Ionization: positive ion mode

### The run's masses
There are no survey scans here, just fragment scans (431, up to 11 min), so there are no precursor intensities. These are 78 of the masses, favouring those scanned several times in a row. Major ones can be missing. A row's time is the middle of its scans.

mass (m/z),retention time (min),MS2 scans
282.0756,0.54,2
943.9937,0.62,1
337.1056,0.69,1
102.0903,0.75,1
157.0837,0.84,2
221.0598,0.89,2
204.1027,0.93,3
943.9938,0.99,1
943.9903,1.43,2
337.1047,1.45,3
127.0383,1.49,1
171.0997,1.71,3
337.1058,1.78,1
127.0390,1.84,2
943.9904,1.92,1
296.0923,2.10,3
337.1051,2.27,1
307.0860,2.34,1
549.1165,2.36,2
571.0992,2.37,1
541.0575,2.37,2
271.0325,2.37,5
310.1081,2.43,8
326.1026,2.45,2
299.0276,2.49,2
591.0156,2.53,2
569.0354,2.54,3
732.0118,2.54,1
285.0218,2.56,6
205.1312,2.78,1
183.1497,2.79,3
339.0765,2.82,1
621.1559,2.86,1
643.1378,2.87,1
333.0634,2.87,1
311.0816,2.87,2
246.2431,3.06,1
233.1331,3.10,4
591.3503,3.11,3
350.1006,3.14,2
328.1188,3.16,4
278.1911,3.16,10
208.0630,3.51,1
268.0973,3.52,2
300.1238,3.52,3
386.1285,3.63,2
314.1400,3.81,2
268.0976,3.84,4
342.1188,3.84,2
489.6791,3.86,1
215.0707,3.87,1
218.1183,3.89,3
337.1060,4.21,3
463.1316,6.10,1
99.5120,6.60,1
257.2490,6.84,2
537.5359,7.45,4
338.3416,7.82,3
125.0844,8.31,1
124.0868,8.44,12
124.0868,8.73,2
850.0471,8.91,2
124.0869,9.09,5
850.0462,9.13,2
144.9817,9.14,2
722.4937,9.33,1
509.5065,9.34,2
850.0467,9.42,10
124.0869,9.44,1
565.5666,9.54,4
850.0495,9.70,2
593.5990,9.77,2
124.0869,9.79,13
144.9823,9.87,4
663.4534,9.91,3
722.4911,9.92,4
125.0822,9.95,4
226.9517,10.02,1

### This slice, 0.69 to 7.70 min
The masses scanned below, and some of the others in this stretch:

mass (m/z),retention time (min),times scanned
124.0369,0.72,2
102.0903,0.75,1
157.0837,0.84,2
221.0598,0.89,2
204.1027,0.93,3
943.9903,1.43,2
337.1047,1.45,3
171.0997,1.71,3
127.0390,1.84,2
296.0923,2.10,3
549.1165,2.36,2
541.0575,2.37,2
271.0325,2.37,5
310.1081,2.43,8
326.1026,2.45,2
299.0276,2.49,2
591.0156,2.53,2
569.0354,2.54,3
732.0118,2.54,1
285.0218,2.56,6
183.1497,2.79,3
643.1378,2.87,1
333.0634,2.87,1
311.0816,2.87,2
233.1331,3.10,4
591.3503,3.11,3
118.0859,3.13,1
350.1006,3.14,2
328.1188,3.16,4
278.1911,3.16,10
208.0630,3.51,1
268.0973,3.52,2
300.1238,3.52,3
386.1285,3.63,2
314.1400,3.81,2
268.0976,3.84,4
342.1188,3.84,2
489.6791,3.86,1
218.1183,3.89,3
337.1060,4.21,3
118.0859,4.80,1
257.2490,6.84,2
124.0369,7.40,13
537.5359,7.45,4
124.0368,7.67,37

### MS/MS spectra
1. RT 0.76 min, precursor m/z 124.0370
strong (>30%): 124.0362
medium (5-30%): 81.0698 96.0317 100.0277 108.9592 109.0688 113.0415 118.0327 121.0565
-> Tentative composition C4H7NNaO2+. A better scan would help confirm this.

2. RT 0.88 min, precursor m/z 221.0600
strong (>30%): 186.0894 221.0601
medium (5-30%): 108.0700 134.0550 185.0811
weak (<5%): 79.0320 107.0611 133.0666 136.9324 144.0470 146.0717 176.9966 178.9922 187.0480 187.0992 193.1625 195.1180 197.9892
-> Ion C10H10ClN4+, likely [M+H]+ of C10H9ClN4; structure open. A better scan would help confirm this.
Peak assignments: 107.0611 C6H7N2+; 146.0717 C8H8N3+ (C2H2ClN lost); 185.0811 C10H9N4+ (HCl lost); 186.0894 C10H10N4+•; 221.0601 C10H10ClN4+ precursor
Chance of each structure for C10H9ClN4 [M+H]+: 4-N-(6-chloropyridazin-3-yl)benzene-1,4-diamine, Nc1ccc(Nc2ccc(Cl)nn2)cc1 (0.07); Nc1ccc(Nc2nccc(Cl)n2)cc1 (in silico) (0.06); none of these (0.87)

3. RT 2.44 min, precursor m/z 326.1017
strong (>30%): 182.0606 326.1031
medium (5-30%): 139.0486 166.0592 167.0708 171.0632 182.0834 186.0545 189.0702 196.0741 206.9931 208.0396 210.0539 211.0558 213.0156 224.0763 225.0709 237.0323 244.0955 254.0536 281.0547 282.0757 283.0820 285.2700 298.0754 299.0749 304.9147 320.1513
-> Composition C18H16NO5+; not identified further. A better scan would help confirm this.

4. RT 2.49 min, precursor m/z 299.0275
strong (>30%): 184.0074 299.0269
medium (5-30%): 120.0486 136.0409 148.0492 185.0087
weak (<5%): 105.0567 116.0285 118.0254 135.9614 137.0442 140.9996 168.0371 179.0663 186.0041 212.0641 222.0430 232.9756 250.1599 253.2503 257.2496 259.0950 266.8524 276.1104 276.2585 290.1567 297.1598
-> Ion C10H11N4O3S2+, likely [M+H]+ of C10H10N4O3S2; structure open.

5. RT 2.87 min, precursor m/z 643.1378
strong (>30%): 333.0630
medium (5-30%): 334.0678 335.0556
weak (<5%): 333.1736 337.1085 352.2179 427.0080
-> Tentative composition C24H28N8NaO8S2+.

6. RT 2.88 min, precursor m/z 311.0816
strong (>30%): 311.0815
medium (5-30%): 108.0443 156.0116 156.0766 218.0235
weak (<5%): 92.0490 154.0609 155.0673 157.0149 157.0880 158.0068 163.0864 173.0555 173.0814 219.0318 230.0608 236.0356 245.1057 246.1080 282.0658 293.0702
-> C12H14N4O4S, seen as [M+H]+. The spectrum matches Sulfadimethoxine, COc1cc(NS(=O)(=O)c2ccc(N)cc2)nc(OC)n1 (MSI level 2). The isomer Sulfadoxine (COc1ncnc(NS(=O)(=O)c2ccc(N)cc2)c1OC) fits about as well.
Peak assignments: 92.0490 C6H6N+; 108.0443 C6H6NO+; 154.0609 C6H8N3O2+; 156.0116 C6H6NO2S+; 156.0766 C6H10N3O2+; 173.0555 C6H9N2O4+; 218.0235 C6H8N3O4S+ (C6H7N lost); 311.0815 C12H15N4O4S+ precursor

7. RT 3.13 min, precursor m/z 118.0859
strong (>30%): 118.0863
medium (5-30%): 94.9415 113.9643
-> Tentative composition C5H12NO2+.

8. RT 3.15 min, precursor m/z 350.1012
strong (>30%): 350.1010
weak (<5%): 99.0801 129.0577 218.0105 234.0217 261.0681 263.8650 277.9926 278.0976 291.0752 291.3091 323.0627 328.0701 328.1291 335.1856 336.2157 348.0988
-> Composition C18H17NNaO5+; not identified further. This ion alone may not settle the call.

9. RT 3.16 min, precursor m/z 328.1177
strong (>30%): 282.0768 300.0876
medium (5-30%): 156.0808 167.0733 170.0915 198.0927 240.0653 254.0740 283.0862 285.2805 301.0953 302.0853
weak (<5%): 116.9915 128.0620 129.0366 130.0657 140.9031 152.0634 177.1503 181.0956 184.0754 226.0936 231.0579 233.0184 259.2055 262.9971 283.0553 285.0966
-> Ion C18H18NO5+, likely [M+H]+ of C18H17NO5; structure open.
Peak assignments: 156.0808 C11H10N+; 240.0653 C14H10NO3+ (C4H8O2 lost); 282.0768 C16H12NO4+ (C2H6O lost); 300.0876 C16H14NO5+ (C2H4 lost)

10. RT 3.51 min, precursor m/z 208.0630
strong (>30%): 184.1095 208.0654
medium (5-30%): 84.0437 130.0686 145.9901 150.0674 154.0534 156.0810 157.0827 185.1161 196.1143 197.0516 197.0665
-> Low-mass fragments fit 84.0437 C4H6NO+. Often a marker: 84.0437 (glutamate or glutamine fragment); isomers are possible. No confident formula. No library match.

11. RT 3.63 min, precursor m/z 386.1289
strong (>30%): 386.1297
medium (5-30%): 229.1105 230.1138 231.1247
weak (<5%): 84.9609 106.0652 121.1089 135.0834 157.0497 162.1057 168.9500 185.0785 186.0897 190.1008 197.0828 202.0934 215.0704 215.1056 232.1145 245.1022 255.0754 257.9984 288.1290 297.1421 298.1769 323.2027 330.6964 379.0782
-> Ion C18H20N5O3S+, likely [M+H]+ of C18H19N5O3S; structure open.

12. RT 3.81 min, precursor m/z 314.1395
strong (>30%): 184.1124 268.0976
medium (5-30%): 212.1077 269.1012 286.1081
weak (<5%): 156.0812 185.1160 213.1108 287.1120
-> Likely Coumarin 314, CCOC(=O)c1cc2cc3c4c(c2oc1=O)CCCN4CCC3 (C18H19NO4, [M+H]+). Class: Coumarins and derivatives.
Peak assignments: 184.1124 C13H14N+; 212.1077 C14H14NO+; 268.0976 C16H14NO3+ (C2H6O lost); 286.1081 C16H16NO4+ (C2H4 lost)
Chance of each structure for C18H19NO4 [M+H]+: Coumarin 314, CCOC(=O)c1cc2cc3c4c(c2oc1=O)CCCN4CCC3 (0.88); none of these (0.12)

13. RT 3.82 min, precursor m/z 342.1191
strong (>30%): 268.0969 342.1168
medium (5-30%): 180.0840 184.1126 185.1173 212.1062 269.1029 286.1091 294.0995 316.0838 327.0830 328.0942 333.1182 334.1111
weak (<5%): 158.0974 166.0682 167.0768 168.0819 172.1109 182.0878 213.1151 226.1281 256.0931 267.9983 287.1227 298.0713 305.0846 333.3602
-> Likely metal adduct ion.

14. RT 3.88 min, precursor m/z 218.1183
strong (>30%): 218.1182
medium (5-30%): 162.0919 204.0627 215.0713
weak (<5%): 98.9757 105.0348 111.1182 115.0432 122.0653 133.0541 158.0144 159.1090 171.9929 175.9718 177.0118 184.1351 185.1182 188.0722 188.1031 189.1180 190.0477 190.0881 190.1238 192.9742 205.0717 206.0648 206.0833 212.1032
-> Ion C13H16NO2+, likely [M+H]+ of C13H15NO2; structure open.

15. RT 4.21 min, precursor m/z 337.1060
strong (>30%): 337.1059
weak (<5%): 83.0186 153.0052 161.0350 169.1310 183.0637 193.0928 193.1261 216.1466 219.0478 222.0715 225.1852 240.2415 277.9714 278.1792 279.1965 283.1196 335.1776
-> Tentative composition C18H18NaO5+. This ion alone may not settle the call.

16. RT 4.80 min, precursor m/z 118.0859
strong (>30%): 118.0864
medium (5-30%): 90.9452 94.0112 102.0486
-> Tentative composition C5H12NO2+.

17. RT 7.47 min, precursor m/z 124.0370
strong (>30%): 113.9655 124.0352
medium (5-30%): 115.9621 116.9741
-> Tentative composition C4H7NNaO2+. A better scan would help confirm this.

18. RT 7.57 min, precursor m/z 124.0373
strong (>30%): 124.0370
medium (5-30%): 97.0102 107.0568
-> Tentative composition C4H7NNaO2+. A better scan would help confirm this.

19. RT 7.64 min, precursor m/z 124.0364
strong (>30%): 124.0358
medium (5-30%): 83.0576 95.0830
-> Tentative composition C4H7NNaO2+. A better scan would help confirm this.

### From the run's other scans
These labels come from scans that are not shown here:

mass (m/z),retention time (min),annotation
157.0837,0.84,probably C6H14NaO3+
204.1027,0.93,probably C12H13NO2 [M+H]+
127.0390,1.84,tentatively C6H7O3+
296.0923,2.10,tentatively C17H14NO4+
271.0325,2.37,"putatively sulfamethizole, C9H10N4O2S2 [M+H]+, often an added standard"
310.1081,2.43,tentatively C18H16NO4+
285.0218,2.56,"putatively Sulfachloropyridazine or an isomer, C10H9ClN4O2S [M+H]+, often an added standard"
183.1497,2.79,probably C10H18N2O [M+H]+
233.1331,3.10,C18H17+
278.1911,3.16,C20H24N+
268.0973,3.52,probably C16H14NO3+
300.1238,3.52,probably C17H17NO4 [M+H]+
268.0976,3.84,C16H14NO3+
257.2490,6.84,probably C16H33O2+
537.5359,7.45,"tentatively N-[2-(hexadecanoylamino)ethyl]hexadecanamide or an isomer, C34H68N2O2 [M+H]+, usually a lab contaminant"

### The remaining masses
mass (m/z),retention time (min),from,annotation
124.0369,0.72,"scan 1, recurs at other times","tentatively C4H7NNaO2+ (perhaps background, or a peak's tail)"
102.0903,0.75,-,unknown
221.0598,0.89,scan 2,probably C10H9ClN4 [M+H]+
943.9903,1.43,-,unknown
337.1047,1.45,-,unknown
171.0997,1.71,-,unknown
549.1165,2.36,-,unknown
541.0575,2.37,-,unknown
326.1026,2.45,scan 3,probably C18H16NO5+
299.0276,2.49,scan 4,probably C10H10N4O3S2 [M+H]+
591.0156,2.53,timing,"probably [2M+Na]+ of the molecule that gives 285.0218 (putatively Sulfachloropyridazine or an isomer), often an added standard"
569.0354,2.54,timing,"probably [2M+H]+ of the molecule that gives 285.0218 (putatively Sulfachloropyridazine or an isomer), often an added standard"
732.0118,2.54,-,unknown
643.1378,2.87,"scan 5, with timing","probably [2M+Na]+ of the molecule that gives 311.0816 (putatively Sulfadimethoxine or an isomer), often an added standard"
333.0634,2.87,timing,"probably [M+Na]+ of the molecule that gives 311.0816 (putatively Sulfadimethoxine or an isomer), often an added standard"
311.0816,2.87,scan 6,"putatively Sulfadimethoxine or an isomer, C12H14N4O4S [M+H]+, often an added standard"
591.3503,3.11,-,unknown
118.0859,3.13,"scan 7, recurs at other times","tentatively C5H12NO2+ (perhaps background, or a peak's tail)"
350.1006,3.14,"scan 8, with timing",probably [M+Na]+ of the molecule that gives 328.1188 (C18H17NO5)
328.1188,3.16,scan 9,probably C18H17NO5 [M+H]+
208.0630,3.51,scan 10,unknown
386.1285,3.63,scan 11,probably C18H19N5O3S [M+H]+
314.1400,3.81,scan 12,"likely Coumarin 314, C18H19NO4 [M+H]+, usually a lab contaminant"
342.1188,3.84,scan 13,probably a metal adduct ion
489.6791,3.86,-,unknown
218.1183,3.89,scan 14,probably C13H15NO2 [M+H]+
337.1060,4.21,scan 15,tentatively C18H18NaO5+
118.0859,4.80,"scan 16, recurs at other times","tentatively C5H12NO2+ (perhaps background, or a peak's tail)"
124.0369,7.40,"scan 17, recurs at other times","tentatively C4H7NNaO2+ (perhaps background, or a peak's tail)"
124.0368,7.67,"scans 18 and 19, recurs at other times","tentatively C4H7NNaO2+ (perhaps background, or a peak's tail)"

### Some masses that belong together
- At 2.56 min, 3 masses probably come from one molecule, putatively Sulfachloropyridazine or an isomer (C10H9ClN4O2S), often an added standard: 285.0218 [M+H]+, 569.0354 [2M+H]+ and 591.0156 [2M+Na]+.
- At 2.87 min, 3 masses probably come from one molecule, putatively Sulfadimethoxine or an isomer (C12H14N4O4S), often an added standard: 311.0816 [M+H]+, 333.0634 [M+Na]+ and 643.1378 [2M+Na]+.
- At 3.16 min, 2 masses probably come from one molecule, C18H17NO5: 328.1188 [M+H]+ and 350.1006 [M+Na]+.